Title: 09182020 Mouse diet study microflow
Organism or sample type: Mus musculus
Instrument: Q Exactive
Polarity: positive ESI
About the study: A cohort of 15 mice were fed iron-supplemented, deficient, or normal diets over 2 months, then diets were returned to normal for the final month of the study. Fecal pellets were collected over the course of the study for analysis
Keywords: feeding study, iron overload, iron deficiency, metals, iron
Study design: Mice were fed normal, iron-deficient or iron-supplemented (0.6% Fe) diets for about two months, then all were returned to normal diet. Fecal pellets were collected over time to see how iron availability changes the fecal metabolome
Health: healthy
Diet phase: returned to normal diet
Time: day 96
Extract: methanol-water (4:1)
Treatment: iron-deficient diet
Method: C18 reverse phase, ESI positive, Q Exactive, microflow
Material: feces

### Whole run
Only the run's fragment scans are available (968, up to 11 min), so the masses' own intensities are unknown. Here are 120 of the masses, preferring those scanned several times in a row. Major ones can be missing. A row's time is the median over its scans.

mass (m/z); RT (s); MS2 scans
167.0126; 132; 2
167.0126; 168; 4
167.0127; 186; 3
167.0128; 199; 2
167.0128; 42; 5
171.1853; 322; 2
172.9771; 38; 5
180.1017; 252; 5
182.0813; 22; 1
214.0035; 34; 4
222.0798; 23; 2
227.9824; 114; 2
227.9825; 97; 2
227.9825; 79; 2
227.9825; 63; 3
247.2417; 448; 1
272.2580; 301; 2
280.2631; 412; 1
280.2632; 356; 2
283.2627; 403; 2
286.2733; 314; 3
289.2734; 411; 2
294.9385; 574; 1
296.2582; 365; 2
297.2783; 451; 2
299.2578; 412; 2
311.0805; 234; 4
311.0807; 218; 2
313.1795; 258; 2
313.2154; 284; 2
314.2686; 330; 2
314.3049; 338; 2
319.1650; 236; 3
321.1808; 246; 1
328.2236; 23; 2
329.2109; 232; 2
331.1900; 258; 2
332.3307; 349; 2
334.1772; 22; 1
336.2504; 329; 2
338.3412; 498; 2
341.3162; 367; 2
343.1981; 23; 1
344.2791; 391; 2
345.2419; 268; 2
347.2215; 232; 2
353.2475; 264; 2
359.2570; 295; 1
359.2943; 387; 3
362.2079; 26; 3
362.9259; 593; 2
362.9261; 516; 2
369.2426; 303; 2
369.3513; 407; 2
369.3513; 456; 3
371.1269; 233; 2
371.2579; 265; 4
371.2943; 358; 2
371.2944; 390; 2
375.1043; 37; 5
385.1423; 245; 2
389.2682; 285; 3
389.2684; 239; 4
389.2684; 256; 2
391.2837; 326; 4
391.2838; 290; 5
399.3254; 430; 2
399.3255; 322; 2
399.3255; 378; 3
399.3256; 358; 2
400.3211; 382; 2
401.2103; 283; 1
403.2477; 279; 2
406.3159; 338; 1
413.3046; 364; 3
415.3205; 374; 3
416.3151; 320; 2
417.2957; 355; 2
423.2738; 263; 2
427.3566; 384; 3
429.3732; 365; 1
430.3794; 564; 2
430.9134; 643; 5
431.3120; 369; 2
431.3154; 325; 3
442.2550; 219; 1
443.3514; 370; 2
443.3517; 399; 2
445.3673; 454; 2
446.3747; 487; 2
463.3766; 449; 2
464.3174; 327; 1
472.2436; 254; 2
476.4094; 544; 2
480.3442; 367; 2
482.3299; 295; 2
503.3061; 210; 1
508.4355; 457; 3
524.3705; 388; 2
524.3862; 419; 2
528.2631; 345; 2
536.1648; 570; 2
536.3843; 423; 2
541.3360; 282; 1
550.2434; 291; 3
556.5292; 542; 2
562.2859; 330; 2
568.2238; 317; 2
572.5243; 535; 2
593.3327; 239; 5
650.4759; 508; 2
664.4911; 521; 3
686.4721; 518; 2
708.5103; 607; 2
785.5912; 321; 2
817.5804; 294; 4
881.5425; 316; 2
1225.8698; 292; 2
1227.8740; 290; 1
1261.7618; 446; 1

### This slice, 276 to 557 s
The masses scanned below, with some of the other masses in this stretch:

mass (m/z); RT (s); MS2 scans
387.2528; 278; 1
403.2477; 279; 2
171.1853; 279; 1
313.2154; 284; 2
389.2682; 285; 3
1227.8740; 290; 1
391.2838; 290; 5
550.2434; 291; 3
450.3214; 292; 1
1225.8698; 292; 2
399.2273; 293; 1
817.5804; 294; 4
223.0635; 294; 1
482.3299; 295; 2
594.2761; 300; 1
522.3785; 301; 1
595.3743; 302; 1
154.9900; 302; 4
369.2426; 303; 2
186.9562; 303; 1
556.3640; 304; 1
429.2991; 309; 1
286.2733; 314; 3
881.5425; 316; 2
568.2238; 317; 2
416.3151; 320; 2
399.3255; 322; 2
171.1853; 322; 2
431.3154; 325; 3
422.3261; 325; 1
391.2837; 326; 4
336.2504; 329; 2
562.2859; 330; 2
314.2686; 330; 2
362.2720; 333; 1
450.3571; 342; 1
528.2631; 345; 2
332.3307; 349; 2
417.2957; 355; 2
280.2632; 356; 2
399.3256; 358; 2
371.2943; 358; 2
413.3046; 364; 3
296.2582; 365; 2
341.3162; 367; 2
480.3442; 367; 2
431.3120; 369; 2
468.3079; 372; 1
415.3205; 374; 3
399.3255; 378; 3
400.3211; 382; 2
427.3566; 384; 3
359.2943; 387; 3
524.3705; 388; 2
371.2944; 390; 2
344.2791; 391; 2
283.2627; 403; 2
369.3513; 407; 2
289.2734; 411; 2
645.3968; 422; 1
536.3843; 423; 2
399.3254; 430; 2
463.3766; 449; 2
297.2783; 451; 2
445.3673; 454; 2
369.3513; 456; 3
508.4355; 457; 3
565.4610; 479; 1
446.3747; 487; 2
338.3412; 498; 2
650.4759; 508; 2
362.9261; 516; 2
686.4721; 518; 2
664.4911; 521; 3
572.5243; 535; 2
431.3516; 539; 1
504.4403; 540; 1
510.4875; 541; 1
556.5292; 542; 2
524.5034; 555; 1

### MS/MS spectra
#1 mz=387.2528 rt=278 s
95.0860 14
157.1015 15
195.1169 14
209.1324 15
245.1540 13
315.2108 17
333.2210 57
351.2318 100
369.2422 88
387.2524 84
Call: Peaks explained: 369.2422 C24H33O3+, 351.2318 C24H31O2+, 333.2210 C24H29O+. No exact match. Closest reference: Dehydrocholic acid, CC(CCC(=O)O)C1CCC2C3C(=O)CC4CC(=O)CCC4(C)C3CC(=O)C12C ([M+H]+ 403.2479), shifted by -15.9949 (-O). Likely C24H34O4, observed as [M+H]+. The formula is firmer than the structure.

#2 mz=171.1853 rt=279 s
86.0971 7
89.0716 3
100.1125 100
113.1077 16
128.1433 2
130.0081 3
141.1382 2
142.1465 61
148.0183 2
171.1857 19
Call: Fragment formulas: 113.1077 C6H13N2+, 100.1125 C6H14N+, 86.0971 C5H12N+. C10H23N2+; most likely C10H22N2 as [M+H]+. No structure assigned. Estimated probability 0.87.

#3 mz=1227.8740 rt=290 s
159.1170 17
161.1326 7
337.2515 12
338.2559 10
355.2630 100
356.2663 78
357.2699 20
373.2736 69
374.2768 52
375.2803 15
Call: By mass alone: 161.1326 C12H17+, 159.1170 C12H15+.

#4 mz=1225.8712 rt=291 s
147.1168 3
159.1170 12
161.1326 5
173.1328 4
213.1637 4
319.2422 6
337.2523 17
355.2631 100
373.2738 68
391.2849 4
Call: By mass alone: 161.1326 C12H17+, 159.1170 C12H15+.

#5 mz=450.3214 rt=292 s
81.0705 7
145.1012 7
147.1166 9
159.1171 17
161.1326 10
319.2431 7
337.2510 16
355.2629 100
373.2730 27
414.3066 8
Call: Assigned ions: 355.2629 C24H35O2+, 161.1326 C12H17+, 159.1171 C12H15+, 147.1166 C11H15+. C26H44NO5+; most likely C26H40O5 as [M+NH4]+. No structure assigned. Estimated probability 0.82. Class: Steroids and steroid derivatives.
Possible structures for C26H40O5 [M+NH4]+ (probability):
- CC(=O)OC1CCC2(C)C(CC(=O)C3C2CCC2(C)C(C(C)CCC(=O)O)CCC32)C1: 0.10
- CC(=O)OC1CCC2(C)C(C1)C(=O)CC1C2CCC2(C)C(C(C)CCC(=O)O)CCC12 (in silico): 0.04
- other: 0.86

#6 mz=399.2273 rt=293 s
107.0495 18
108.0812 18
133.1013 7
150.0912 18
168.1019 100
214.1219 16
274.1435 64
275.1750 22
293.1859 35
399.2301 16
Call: Assigned product ions: 274.1435 C16H20NO3+, 168.1019 C9H14NO2+. C23H31N2O4+; most likely C23H30N2O4 as [M+H]+. No structure assigned. Estimated probability 0.80.

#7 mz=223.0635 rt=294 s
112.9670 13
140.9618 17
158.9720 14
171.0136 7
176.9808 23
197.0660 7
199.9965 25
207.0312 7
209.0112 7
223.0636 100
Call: Unassigned.

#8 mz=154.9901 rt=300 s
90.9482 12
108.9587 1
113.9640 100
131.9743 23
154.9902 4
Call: Likely inorganic or metal-containing ion. Estimated probability 0.80.

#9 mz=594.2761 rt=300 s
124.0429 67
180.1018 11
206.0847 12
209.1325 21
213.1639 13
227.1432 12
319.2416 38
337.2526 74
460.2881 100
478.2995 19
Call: Tentative composition C26H44NO14+. This spectrum alone may not be enough to confirm it.

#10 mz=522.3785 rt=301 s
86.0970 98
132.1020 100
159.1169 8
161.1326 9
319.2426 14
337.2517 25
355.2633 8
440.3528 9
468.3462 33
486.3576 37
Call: Assigned ions: 486.3576 C30H48NO4+, 440.3528 C29H46NO2+, 132.1020 C6H14NO2+, 86.0970 C5H12N+. C30H52NO6+; most likely C30H51NO6 as [M+H]+. No structure assigned. Estimated probability 0.94. Class: Steroids and steroid derivatives.
Possible structures for C30H51NO6 [M+H]+ (probability):
- CC(C)CC(NC(=O)CCC(C)C1CCC2C3C(O)C(O)C4CC(O)CCC4(C)C3CCC12C)C(=O)O (in silico): 0.20
- Ile/Leu-gMCA, CCC(C)C(NC(=O)CCC(C)C1CCC2C3C(O)C(O)C4CC(O)CCC4(C)C3CCC12C)C(=O)O (in silico): 0.03
- other: 0.77

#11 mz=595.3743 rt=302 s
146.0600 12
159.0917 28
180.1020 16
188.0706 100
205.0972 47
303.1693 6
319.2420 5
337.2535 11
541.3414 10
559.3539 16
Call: Fragments: 559.3539 C35H47N2O4+, 205.0972 C11H13N2O2+, 188.0706 C11H10NO2+, 159.0917 C10H11N2+. C35H51N2O6+; most likely C35H50N2O6 as [M+H]+. No structure assigned. Estimated probability 0.98. Class: Steroids and steroid derivatives.

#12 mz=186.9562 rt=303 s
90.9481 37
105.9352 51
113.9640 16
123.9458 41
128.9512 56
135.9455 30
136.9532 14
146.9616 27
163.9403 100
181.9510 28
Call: Likely inorganic or metal-containing ion. Estimated probability 0.80.

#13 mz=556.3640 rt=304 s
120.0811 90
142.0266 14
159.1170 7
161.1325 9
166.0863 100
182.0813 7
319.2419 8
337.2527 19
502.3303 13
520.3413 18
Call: Assigned ions: 166.0863 C9H12NO2+, 120.0811 C8H10N+. C33H50NO6+; most likely C33H49NO6 as [M+H]+. No structure assigned. Estimated probability 0.95. Class: Steroids and steroid derivatives.
Possible structures for C33H49NO6 [M+H]+ (probability):
- Tyr-HDCA, CC(CCC(=O)NC(Cc1ccc(O)cc1)C(=O)O)C1CCC2C3CC(O)C4CC(O)CCC4(C)C3CCC12C (in silico): 0.18
- Tyr-DCA, CC(CCC(=O)NC(Cc1ccc(O)cc1)C(=O)O)C1CCC2C3CCC4CC(O)CCC4(C)C3CC(O)C12C: 0.03
- other: 0.79

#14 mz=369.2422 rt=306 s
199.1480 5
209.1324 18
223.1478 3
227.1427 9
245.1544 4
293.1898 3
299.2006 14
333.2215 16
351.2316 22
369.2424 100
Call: Assigned product ions: 351.2316 C24H31O2+, 333.2215 C24H29O+, 299.2006 C20H27O2+, 209.1324 C16H17+. Composition C24H33O3+; not identified further. Estimated probability 1.00. Class: Steroids and steroid derivatives. May be an in-source fragment.

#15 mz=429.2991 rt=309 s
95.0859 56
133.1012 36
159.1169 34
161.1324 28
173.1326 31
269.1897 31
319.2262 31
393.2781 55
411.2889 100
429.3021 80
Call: Peaks explained: 411.2889 C27H39O3+, 393.2781 C27H37O2+, 95.0859 C7H11+. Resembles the [M+H-2H2O]+ spectrum of 3-Dehydrocholic acid (CC(CCC(=O)O)C1CCC2C3C(O)CC4CC(=O)CCC4(C)C3CC(O)C12C, m/z 371.2581); the precursor differs by +C3H6O. Ion formula C27H41O4+. Treat the relationship as a lead only.

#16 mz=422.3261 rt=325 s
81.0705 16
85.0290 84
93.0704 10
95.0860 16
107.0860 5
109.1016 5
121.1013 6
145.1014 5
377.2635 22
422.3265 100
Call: Assigned ions: 95.0860 C7H11+, 85.0290 C4H5O2+, 81.0705 C6H9+. Composition C25H44NO4+; not identified further. Estimated probability 1.00. Class: Fatty Acyls.

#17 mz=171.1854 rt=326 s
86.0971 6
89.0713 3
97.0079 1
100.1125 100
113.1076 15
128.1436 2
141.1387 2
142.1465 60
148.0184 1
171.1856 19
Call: Peaks explained: 113.1076 C6H13N2+, 100.1125 C6H14N+, 86.0971 C5H12N+. C10H23N2+; most likely C10H22N2 as [M+H]+. No structure assigned. Estimated probability 0.87.
Possible structures for C10H22N2 [M+H]+ (probability):
- N,N,N',N'-tetraethylethene-1,2-diamine, CCN(C=CN(CC)CC)CC: 0.13
- other: 0.87

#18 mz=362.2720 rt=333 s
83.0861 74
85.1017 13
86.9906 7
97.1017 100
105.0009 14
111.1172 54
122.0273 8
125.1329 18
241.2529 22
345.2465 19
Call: Assigned product ions: 97.1017 C7H13+, 83.0861 C6H11+. Composition C19H40NO3S+; not identified further. Estimated probability 0.91. Class: Carboxylic acids and derivatives.

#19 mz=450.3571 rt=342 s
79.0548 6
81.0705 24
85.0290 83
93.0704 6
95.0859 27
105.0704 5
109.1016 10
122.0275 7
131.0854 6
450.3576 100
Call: Assigned product ions: 95.0859 C7H11+, 85.0290 C4H5O2+, 81.0705 C6H9+. Composition C27H48NO4+; not identified further. Estimated probability 1.00. Class: Fatty Acyls.

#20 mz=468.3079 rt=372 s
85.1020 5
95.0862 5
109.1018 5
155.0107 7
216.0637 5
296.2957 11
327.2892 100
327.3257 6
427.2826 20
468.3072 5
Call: Composition C27H43NNaO4+; not identified further. Another ion of the same compound would help confirm this. Estimated probability 0.92.

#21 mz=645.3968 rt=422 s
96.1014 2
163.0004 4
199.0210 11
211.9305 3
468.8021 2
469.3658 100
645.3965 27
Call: Fragment formulas: 469.3658 C29H50NaO3+, 199.0210 C6H8NaO6+, 163.0004 C6H4NaO4+. Composition C35H58NaO9+; not identified further. Estimated probability 0.98.

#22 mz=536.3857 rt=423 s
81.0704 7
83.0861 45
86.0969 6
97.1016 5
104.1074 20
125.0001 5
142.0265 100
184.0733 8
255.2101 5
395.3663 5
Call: Assigned ions: 142.0265 C2H9NO4P+, 83.0861 C6H11+. C31H55NO4P+; most likely C31H54NO4P as [M+H]+. No structure assigned. Estimated probability 0.93.
Possible structures for C31H54NO4P [M+H]+ (probability):
- CCC(C=CC(C)C1CCC2C3CC=C4CC(OP(=O)(O)OCCN)CCC4(C)C3CCC12C)C(C)C (in silico): 0.22
- other: 0.78

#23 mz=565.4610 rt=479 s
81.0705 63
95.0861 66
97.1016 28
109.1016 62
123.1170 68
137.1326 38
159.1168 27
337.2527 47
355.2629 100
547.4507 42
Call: Tentative composition C38H61O3+. Estimated probability 0.85.

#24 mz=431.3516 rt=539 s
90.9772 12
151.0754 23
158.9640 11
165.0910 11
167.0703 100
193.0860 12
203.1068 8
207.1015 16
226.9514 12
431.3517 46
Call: Assigned product ions: 167.0703 C9H11O3+, 151.0754 C9H11O2+. Composition C28H47O3+; not identified further. Estimated probability 0.99.

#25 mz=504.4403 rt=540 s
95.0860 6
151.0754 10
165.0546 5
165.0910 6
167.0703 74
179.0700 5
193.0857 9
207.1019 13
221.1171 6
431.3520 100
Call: Assigned ions: 431.3520 C28H47O3+, 207.1019 C12H15O3+, 167.0703 C9H11O3+, 151.0754 C9H11O2+. Tentative composition C32H58NO3+. Estimated probability 0.61.

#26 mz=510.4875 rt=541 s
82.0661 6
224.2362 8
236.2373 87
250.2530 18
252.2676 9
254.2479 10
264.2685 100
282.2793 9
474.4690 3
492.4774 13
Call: Assigned ions: 492.4774 C32H62NO2+, 282.2793 C18H36NO+, 264.2685 C18H34N+, 254.2479 C16H32NO+, 250.2530 C17H32N+, 236.2373 C16H30N+. Cer 32:1;O2, C32H63NO3, [M+H]+; ceramide by its class-specific fragments.

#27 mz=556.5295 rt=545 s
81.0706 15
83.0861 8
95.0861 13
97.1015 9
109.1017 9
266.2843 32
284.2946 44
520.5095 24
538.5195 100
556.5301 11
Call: Assigned product ions: 538.5195 C34H68NO3+, 520.5095 C34H66NO2+, 284.2946 C18H38NO+, 266.2843 C18H36N+. Lipid Cer 34:0;O3 (C34H69NO4, [M+H]+); chains and positions are not fixed. Estimated probability 0.91.

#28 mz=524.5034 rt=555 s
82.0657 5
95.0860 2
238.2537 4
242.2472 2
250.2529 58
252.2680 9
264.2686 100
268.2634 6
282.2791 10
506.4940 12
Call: Fragments: 264.2686 C18H34N+, 250.2529 C17H32N+. ceramide; Cer 33:1;O2; C33H65NO3; [M+H]+.

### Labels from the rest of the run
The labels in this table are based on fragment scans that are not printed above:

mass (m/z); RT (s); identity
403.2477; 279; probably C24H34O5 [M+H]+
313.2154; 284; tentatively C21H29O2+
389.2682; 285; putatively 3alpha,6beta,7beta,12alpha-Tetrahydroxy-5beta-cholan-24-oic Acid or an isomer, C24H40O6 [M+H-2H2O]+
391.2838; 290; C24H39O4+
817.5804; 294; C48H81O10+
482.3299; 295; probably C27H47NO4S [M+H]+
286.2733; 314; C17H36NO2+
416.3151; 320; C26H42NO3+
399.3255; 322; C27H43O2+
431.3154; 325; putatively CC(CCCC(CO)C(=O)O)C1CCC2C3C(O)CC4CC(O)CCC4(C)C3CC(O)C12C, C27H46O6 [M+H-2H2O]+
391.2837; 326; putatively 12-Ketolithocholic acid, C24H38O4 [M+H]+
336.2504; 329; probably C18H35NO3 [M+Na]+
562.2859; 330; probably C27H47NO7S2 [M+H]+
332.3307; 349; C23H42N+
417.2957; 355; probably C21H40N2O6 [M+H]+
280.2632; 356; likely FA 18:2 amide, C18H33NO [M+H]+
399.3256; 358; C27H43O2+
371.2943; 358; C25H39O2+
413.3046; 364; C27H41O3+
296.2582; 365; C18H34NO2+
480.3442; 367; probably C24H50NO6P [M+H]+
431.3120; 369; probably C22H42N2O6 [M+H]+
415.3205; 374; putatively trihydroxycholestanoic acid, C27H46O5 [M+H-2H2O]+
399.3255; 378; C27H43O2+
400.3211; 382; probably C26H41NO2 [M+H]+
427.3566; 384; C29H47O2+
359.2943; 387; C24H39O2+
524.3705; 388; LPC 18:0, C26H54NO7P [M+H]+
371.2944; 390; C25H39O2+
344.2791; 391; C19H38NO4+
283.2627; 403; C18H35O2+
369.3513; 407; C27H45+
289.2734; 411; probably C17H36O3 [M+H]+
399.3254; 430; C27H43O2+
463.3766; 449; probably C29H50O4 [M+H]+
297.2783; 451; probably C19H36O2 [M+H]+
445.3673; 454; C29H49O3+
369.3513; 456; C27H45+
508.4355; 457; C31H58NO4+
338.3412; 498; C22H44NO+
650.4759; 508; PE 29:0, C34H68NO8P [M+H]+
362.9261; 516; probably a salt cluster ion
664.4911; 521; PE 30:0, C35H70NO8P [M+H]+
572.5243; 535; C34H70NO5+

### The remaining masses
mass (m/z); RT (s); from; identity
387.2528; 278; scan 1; probably C24H34O4 [M+H]+
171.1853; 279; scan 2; probably C10H22N2 [M+H]+
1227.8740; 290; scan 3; no label
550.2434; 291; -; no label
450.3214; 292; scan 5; probably C26H40O5 [M+NH4]+
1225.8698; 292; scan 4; no label
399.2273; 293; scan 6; probably C23H30N2O4 [M+H]+
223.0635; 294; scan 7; no label
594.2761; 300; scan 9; tentatively C26H44NO14+
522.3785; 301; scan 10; probably C30H51NO6 [M+H]+
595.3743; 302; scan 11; probably C35H50N2O6 [M+H]+
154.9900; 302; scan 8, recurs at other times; probably an inorganic or metal-containing ion (perhaps background, or a peak's tail)
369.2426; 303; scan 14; C24H33O3+
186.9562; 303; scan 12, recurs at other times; probably an inorganic or metal-containing ion (perhaps background, or a peak's tail)
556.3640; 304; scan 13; probably C33H49NO6 [M+H]+
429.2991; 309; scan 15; C27H41O4+
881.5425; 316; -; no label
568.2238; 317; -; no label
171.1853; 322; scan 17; probably C10H22N2 [M+H]+
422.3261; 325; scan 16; C25H44NO4+
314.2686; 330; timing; probably [M+H]+ of the molecule that gives 336.2504 (C18H35NO3)
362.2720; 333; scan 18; C19H40NO3S+
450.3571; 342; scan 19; C27H48NO4+
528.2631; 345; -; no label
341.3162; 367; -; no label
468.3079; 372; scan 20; probably C27H43NNaO4+
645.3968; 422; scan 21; C35H58NaO9+
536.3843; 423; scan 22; probably C31H54NO4P [M+H]+
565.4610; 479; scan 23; tentatively C38H61O3+
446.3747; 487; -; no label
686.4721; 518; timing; probably [M+Na]+ of the molecule that gives 664.4911 (PE 30:0)
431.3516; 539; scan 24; C28H47O3+
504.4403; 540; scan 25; tentatively C32H58NO3+
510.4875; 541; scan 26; Cer 32:1;O2, C32H63NO3 [M+H]+
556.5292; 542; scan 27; Cer 34:0;O3, C34H69NO4 [M+H]+
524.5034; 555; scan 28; Cer 33:1;O2, C33H65NO3 [M+H]+

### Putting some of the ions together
- At 329 s, 2 masses probably come from one molecule, C18H35NO3: 336.2504 [M+Na]+ and 314.2686 [M+H]+.
- At 521 s, 2 masses probably come from one molecule, PE 30:0 (C35H70NO8P): 664.4911 [M+H]+ and 686.4721 [M+Na]+.